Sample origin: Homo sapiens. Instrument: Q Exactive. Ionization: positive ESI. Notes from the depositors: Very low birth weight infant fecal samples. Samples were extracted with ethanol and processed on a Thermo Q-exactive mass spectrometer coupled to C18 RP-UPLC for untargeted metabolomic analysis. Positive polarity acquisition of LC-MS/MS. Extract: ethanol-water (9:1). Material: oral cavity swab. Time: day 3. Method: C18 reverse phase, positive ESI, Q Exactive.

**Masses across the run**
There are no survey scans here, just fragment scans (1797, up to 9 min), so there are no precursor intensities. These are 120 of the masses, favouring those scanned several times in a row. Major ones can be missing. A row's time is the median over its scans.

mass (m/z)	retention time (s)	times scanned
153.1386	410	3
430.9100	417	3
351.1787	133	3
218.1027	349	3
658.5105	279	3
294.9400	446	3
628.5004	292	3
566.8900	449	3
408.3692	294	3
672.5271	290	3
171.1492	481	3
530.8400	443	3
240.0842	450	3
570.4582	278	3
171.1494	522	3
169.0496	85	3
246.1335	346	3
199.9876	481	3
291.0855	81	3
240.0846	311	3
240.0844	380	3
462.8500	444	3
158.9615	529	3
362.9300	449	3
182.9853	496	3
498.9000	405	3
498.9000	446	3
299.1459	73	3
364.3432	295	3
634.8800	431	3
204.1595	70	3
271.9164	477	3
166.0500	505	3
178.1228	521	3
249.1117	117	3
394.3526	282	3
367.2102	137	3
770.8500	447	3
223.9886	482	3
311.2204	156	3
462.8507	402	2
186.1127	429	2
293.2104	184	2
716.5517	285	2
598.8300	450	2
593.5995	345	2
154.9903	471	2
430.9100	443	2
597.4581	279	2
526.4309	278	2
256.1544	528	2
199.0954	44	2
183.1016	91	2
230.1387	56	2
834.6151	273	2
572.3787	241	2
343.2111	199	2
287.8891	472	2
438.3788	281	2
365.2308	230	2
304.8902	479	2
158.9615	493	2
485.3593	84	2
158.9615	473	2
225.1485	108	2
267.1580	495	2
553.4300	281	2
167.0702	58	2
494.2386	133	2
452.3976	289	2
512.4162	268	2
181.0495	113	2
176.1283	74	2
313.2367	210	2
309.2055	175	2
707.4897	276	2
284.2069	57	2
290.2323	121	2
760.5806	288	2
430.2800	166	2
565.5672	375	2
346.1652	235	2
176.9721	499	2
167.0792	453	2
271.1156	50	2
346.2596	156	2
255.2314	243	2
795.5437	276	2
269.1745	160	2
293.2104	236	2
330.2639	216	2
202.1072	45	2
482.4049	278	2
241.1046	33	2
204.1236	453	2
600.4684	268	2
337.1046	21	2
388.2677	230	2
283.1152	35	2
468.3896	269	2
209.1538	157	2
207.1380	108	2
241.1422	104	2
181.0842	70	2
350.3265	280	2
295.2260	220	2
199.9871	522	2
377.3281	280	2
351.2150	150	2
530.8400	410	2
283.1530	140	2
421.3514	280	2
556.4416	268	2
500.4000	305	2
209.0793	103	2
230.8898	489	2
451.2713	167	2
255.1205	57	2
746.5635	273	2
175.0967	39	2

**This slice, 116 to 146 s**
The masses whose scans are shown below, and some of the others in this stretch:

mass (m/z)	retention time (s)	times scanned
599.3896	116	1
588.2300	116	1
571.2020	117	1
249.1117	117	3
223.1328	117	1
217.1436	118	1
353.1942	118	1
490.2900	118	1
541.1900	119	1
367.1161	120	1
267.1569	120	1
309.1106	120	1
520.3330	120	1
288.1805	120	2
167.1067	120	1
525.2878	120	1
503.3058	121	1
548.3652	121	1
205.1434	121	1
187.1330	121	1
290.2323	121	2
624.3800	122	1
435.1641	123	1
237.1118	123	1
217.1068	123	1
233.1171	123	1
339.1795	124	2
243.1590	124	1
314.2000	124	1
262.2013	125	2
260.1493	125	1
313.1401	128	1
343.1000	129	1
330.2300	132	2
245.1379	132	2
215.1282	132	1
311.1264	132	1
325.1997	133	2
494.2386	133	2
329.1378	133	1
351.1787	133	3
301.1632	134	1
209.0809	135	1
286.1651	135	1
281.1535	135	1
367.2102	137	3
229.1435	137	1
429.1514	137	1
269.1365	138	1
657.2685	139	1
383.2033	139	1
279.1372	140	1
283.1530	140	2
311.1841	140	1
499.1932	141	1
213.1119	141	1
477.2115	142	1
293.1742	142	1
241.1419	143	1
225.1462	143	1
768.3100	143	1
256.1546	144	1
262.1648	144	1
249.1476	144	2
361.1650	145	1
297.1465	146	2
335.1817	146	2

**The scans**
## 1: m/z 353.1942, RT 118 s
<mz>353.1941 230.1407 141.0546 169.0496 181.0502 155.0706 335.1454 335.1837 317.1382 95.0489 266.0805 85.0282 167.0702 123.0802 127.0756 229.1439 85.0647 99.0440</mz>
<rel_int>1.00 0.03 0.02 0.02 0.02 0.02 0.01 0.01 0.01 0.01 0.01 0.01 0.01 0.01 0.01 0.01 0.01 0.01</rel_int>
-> Tentative composition C17H30NaO6+.

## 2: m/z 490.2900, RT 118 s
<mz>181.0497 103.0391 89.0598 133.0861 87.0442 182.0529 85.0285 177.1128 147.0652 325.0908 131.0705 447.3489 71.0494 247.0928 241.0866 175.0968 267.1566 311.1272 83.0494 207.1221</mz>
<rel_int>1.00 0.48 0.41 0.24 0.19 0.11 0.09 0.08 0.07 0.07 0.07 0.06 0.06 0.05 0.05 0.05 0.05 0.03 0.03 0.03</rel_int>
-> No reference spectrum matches. Tentative formulas, best first: C26H40N3O6+, score 0.44. Small ions: 133.0861 C6H13O3+, 103.0391 C4H7O3+, 89.0598 C4H9O2+, 87.0442 C4H7O2+, 85.0285 C4H5O2+. Often a marker: 133.0861 (polyethylene glycol unit), 89.0598 (polyethylene glycol unit); isomers are possible.

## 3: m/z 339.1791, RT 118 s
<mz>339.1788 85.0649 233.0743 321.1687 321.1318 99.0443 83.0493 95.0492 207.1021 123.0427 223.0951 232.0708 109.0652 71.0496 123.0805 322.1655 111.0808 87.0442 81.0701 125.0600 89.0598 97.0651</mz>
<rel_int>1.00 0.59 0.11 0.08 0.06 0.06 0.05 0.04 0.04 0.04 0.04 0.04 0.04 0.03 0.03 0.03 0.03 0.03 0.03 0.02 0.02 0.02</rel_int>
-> Tentative composition C16H28NaO6+.

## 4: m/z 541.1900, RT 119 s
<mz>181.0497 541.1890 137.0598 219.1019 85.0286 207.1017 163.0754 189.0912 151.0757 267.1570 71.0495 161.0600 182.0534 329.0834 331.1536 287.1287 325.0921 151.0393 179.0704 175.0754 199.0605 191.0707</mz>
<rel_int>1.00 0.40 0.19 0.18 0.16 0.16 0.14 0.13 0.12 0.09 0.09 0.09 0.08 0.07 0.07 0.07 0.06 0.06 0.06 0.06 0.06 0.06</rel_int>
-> Likely formula C23H34O13 ([M+Na]+, ion C23H34NaO13+). A better scan would help confirm this.
Candidates for C23H34O13 [M+Na]+, with the chance of each:
COc1cc(CCCO)cc(OC)c1OC1OC(COC(=O)CC(C)(O)CC(=O)O)C(O)C(O)C1O (in silico) 11%
something else 89%

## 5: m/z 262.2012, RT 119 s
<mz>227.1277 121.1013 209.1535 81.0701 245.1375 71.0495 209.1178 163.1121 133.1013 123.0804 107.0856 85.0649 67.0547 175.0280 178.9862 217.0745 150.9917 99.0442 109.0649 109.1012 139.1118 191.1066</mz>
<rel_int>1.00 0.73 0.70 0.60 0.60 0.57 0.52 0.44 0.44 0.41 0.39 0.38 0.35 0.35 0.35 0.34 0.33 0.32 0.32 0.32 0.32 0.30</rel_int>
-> Likely formula C13H24O4 ([M+NH4]+, ion C13H28NO4+).

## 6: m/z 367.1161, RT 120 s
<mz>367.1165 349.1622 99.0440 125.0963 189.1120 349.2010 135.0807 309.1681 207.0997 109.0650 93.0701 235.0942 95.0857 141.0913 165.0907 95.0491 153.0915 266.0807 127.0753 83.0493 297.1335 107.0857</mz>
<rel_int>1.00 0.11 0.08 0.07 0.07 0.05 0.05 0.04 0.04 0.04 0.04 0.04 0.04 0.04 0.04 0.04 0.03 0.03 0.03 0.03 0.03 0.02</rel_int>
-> Tentative composition C19H20NaO6+. Another ion of the same compound would help confirm this.

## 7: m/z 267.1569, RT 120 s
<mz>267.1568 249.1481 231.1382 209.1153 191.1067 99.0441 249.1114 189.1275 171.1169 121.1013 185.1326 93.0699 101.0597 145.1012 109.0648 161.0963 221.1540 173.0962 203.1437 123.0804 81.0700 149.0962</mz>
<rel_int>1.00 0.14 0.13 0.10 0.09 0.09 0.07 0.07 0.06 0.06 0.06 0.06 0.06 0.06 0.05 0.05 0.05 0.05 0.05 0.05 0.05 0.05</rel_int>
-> Tentative composition C13H24NaO4+. A better scan would help confirm this.

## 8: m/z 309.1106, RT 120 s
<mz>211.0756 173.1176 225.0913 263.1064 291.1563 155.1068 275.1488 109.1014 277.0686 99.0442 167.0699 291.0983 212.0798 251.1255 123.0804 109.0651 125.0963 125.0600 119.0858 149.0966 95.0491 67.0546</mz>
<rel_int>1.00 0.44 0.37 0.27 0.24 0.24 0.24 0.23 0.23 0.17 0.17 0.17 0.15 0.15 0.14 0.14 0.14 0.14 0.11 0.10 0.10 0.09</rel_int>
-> Tentative composition C19H17O4+. This spectrum alone may not be enough to confirm it.

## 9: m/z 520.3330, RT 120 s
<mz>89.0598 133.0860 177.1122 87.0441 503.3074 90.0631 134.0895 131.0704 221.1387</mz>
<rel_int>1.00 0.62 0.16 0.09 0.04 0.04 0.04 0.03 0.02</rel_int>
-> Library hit: undecaethylene glycol; C22H46O12; [M+NH4]+; C(COCCOCCOCCOCCOCCO)OCCOCCOCCOCCOCCO. (Organooxygen compounds)

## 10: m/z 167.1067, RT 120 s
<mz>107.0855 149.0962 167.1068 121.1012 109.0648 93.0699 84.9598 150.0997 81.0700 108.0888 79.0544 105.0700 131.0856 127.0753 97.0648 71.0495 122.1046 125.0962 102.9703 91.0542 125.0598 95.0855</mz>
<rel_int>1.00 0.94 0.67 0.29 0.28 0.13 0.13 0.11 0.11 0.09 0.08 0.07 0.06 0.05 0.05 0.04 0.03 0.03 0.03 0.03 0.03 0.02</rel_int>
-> Composition C10H15O2+; not identified further.

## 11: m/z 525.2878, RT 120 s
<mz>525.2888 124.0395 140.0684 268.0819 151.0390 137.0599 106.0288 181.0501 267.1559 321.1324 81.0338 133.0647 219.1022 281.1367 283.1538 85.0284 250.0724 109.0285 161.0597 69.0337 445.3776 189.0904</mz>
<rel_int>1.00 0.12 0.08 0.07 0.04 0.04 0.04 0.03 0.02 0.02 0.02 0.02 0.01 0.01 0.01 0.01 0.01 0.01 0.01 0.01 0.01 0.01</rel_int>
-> Comes out with scan 9, and the two masses fit one molecule, C22H46O12, as [M+NH4]+ there and [M+Na]+ here. From this scan alone: Tentative composition C24H45O12+. A better scan would help confirm this.

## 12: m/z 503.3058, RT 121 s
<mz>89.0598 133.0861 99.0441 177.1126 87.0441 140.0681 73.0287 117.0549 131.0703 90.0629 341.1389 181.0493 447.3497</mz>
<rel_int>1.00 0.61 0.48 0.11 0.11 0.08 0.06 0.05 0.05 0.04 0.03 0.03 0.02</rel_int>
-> Elutes with scan 9, and the two masses fit one molecule, C22H46O12, as [M+NH4]+ there and [M+H]+ here. Tentative: undecaethylene glycol (C22H46O12, [M+H]+), OCCOCCOCCOCCOCCOCCOCCOCCOCCOCCOCCO, or a close isomer. Class: Organic oxygen compounds > Organooxygen compounds.

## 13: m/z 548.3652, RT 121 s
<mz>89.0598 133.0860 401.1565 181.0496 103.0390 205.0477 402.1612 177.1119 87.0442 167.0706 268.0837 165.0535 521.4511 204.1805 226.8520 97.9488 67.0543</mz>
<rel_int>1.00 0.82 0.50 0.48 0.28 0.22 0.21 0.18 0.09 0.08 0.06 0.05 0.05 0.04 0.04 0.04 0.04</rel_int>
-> Tentative composition C24H54NO12+. Class: Organooxygen compounds.
Candidates for C24H50O12 [M+NH4]+, with the chance of each:
OCCOCCOCCOCCOCCOCCCCOCCOCCOCCOCCOCCO (in silico) 10%
CCOCCOCCOCCOCCOCCOCCOCCOCCOCCOCCOCCO (in silico) 3%
something else 87%

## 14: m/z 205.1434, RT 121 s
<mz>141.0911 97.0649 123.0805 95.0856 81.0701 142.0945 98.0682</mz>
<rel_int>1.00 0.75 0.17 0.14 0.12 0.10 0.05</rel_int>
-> Likely formula C10H20O4 ([M+H]+, ion C10H21O4+).

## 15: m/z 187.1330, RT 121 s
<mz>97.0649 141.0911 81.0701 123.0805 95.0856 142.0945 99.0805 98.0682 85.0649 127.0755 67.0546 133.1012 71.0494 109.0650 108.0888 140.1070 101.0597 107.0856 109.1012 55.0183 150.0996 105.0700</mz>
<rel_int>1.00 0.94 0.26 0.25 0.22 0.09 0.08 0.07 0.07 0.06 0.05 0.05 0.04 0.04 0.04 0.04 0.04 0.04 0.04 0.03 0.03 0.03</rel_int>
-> Elutes with scan 14, and the two masses fit one molecule, C10H20O4, as [M+H]+ there and [M+H-H2O]+ here. That would make the ion C10H19O3+.

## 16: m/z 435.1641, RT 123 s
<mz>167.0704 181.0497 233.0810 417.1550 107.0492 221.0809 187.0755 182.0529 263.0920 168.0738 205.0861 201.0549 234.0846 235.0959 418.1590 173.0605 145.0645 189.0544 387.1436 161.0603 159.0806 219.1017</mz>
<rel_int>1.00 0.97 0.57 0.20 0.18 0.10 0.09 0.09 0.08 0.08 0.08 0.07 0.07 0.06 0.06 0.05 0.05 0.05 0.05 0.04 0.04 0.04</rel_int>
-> Likely formula C22H26O9 ([M+H]+, ion C22H27O9+). Class: Furanoid lignans.
Candidates for C22H26O9 [M+H]+, with the chance of each:
Ciwujiatone, COc1cc(C(=O)C2COC(c3cc(OC)c(O)c(OC)c3)C2CO)cc(OC)c1O 45%
COc1cc(C2OCC3C2COC3(O)c2cc(OC)c(O)c(OC)c2)cc(OC)c1O (in silico) 3%
something else 52%

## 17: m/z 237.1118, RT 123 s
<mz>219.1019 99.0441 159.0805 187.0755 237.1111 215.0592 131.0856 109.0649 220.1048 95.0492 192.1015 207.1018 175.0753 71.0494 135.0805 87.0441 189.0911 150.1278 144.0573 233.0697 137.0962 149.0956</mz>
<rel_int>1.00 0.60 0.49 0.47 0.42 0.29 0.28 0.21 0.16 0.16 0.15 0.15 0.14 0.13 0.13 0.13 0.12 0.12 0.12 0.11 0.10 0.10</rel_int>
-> Likely formula C13H16O4 ([M+H]+, ion C13H17O4+).

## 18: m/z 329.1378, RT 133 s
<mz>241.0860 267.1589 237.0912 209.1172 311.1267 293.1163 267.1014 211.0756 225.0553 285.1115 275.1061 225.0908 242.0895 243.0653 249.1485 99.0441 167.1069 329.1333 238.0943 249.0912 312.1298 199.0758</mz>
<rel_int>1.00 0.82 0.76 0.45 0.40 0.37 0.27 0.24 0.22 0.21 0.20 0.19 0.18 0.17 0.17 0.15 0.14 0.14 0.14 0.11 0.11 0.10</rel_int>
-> Likely formula C19H20O5 ([M+H]+, ion C19H21O5+).

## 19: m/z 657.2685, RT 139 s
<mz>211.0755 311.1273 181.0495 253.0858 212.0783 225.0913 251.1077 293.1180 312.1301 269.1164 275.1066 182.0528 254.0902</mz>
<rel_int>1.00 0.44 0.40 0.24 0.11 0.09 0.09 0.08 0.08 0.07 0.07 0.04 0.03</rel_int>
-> Tentative composition C38H41O10+.

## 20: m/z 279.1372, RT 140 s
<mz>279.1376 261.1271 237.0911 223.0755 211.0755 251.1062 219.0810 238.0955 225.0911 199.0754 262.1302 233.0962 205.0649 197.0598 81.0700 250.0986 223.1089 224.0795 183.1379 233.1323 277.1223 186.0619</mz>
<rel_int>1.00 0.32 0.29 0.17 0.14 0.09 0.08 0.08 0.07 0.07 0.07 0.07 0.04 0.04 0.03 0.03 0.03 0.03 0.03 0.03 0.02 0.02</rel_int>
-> Composition C19H19O2+; not identified further.
Candidates for C19H18O2 [M+H]+, with the chance of each:
Oc1ccc2cc1-c1cc(ccc1O)CCC=CC=CC2 10%
something else 90%

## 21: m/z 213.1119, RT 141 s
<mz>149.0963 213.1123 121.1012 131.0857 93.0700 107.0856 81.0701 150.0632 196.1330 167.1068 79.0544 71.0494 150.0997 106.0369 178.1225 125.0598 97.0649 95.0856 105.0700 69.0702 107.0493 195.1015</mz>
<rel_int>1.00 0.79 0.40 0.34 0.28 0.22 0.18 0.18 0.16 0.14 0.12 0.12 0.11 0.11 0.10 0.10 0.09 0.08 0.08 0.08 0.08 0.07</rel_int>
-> Composition C11H17O4+; not identified further. Possibly formed in the source.

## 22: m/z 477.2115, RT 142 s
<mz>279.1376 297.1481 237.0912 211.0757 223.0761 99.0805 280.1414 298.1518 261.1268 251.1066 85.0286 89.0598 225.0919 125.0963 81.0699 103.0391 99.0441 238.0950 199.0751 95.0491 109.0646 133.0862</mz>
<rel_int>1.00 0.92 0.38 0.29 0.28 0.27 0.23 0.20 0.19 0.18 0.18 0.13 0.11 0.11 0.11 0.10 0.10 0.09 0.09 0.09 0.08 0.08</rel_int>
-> Likely formula C25H32O9 ([M+H]+, ion C25H33O9+).

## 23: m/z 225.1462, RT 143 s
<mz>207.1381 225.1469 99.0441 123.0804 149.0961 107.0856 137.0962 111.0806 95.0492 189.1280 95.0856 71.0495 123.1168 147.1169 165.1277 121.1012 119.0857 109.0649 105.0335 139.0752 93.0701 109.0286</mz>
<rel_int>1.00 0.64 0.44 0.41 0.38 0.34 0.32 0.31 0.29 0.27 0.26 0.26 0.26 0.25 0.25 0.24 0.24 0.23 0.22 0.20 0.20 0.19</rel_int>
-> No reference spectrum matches. No confident formula. Small ions: 149.0961 C10H13O+, 71.0495 C4H7O+.

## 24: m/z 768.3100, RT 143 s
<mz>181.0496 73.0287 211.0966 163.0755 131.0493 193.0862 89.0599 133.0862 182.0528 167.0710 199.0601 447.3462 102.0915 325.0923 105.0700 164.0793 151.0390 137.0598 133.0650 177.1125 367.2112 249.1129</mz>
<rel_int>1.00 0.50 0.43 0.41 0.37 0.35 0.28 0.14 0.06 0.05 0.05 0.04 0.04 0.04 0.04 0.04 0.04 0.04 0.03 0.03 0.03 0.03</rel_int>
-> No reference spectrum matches. No confident formula. Small ions: 133.0862 C6H13O3+, 89.0599 C4H9O2+, 73.0287 C3H5O2+. Often a marker: 89.0599 (polyethylene glycol unit); isomers are possible.

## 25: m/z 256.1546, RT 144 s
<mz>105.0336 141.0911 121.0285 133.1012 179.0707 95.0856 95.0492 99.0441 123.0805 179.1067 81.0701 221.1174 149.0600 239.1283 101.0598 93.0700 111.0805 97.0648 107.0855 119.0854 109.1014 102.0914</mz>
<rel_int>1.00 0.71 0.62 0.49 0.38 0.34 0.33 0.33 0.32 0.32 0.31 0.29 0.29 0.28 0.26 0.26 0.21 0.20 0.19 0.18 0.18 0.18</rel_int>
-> Composition C13H22NO4+; not identified further.

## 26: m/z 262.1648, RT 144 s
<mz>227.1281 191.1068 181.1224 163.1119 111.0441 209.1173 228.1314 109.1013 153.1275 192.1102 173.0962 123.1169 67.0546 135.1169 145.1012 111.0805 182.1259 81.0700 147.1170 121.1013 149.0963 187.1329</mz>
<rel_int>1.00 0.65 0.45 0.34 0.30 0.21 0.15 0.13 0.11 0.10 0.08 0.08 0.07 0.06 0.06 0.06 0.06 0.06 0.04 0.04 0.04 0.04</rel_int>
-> Likely formula C12H20O5 ([M+NH4]+, ion C12H24NO5+).

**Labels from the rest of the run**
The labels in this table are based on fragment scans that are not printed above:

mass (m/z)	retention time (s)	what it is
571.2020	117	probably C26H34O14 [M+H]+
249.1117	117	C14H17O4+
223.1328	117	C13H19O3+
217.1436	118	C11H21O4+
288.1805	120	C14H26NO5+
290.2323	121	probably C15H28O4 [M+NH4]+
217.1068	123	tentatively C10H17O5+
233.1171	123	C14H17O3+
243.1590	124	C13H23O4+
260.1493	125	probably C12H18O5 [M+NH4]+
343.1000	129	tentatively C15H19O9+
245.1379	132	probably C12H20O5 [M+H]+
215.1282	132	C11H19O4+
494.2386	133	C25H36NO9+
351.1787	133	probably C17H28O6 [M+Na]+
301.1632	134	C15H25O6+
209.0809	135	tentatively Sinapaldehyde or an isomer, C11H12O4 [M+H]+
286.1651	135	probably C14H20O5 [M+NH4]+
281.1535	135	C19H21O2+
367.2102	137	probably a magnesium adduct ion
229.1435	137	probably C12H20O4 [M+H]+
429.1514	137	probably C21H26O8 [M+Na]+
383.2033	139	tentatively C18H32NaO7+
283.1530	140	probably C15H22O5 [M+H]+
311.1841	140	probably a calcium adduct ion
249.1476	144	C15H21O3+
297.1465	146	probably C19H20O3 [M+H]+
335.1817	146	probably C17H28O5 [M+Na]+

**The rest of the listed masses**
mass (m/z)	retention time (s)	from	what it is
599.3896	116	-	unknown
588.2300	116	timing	probably [M+NH4]+ of the molecule that gives 571.2020 (C26H34O14)
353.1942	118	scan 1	tentatively C17H30NaO6+
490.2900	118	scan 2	unknown
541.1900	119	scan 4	probably C23H34O13 [M+Na]+
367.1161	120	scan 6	tentatively C19H20NaO6+
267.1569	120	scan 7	tentatively C13H24NaO4+
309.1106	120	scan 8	tentatively C19H17O4+
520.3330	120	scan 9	putatively undecaethylene glycol, C22H46O12 [M+NH4]+, usually a lab contaminant
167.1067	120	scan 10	C10H15O2+
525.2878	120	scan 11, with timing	tentatively C24H45O12+, though it may just be [M+Na]+ of the molecule that gives 520.3330 (putatively undecaethylene glycol), usually a lab contaminant
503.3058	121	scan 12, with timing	probably [M+H]+ of the molecule that gives 520.3330 (putatively undecaethylene glycol), usually a lab contaminant
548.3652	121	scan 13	tentatively C24H54NO12+
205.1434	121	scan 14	probably C10H20O4 [M+H]+
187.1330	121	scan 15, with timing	probably [M+H-H2O]+ of the molecule that gives 205.1434 (C10H20O4)
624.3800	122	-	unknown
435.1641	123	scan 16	probably C22H26O9 [M+H]+
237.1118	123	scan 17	probably C13H16O4 [M+H]+
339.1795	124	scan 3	tentatively C16H28NaO6+
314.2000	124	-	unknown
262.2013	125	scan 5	probably C13H24O4 [M+NH4]+
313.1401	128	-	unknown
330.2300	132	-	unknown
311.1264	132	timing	probably [M+H-H2O]+ of the molecule that gives 329.1378 (C19H20O5)
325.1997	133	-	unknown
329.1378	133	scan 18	probably C19H20O5 [M+H]+
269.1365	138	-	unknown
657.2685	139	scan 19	tentatively C38H41O10+
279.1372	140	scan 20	C19H19O2+
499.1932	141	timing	probably [M+Na]+ of the molecule that gives 477.2115 (C25H32O9)
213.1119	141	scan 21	C11H17O4+
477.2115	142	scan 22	probably C25H32O9 [M+H]+
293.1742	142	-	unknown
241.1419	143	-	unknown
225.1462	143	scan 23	unknown
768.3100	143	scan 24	unknown
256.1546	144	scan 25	C13H22NO4+
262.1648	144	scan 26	probably C12H20O5 [M+NH4]+
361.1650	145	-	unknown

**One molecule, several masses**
- At 117 s, 2 masses probably come from one molecule, C26H34O14: 571.2020 [M+H]+ and 588.2300 [M+NH4]+.
- At 120 s, 2 masses probably come from one molecule, putatively undecaethylene glycol (C22H46O12), usually a lab contaminant: 520.3330 [M+NH4]+ and 503.3058 [M+H]+.
- At 121 s, 2 masses probably come from one molecule, C10H20O4: 205.1434 [M+H]+ and 187.1330 [M+H-H2O]+.
- At 133 s, 2 masses probably come from one molecule, C19H20O5: 329.1378 [M+H]+ and 311.1264 [M+H-H2O]+.
- At 142 s, 2 masses probably come from one molecule, C25H32O9: 477.2115 [M+H]+ and 499.1932 [M+Na]+.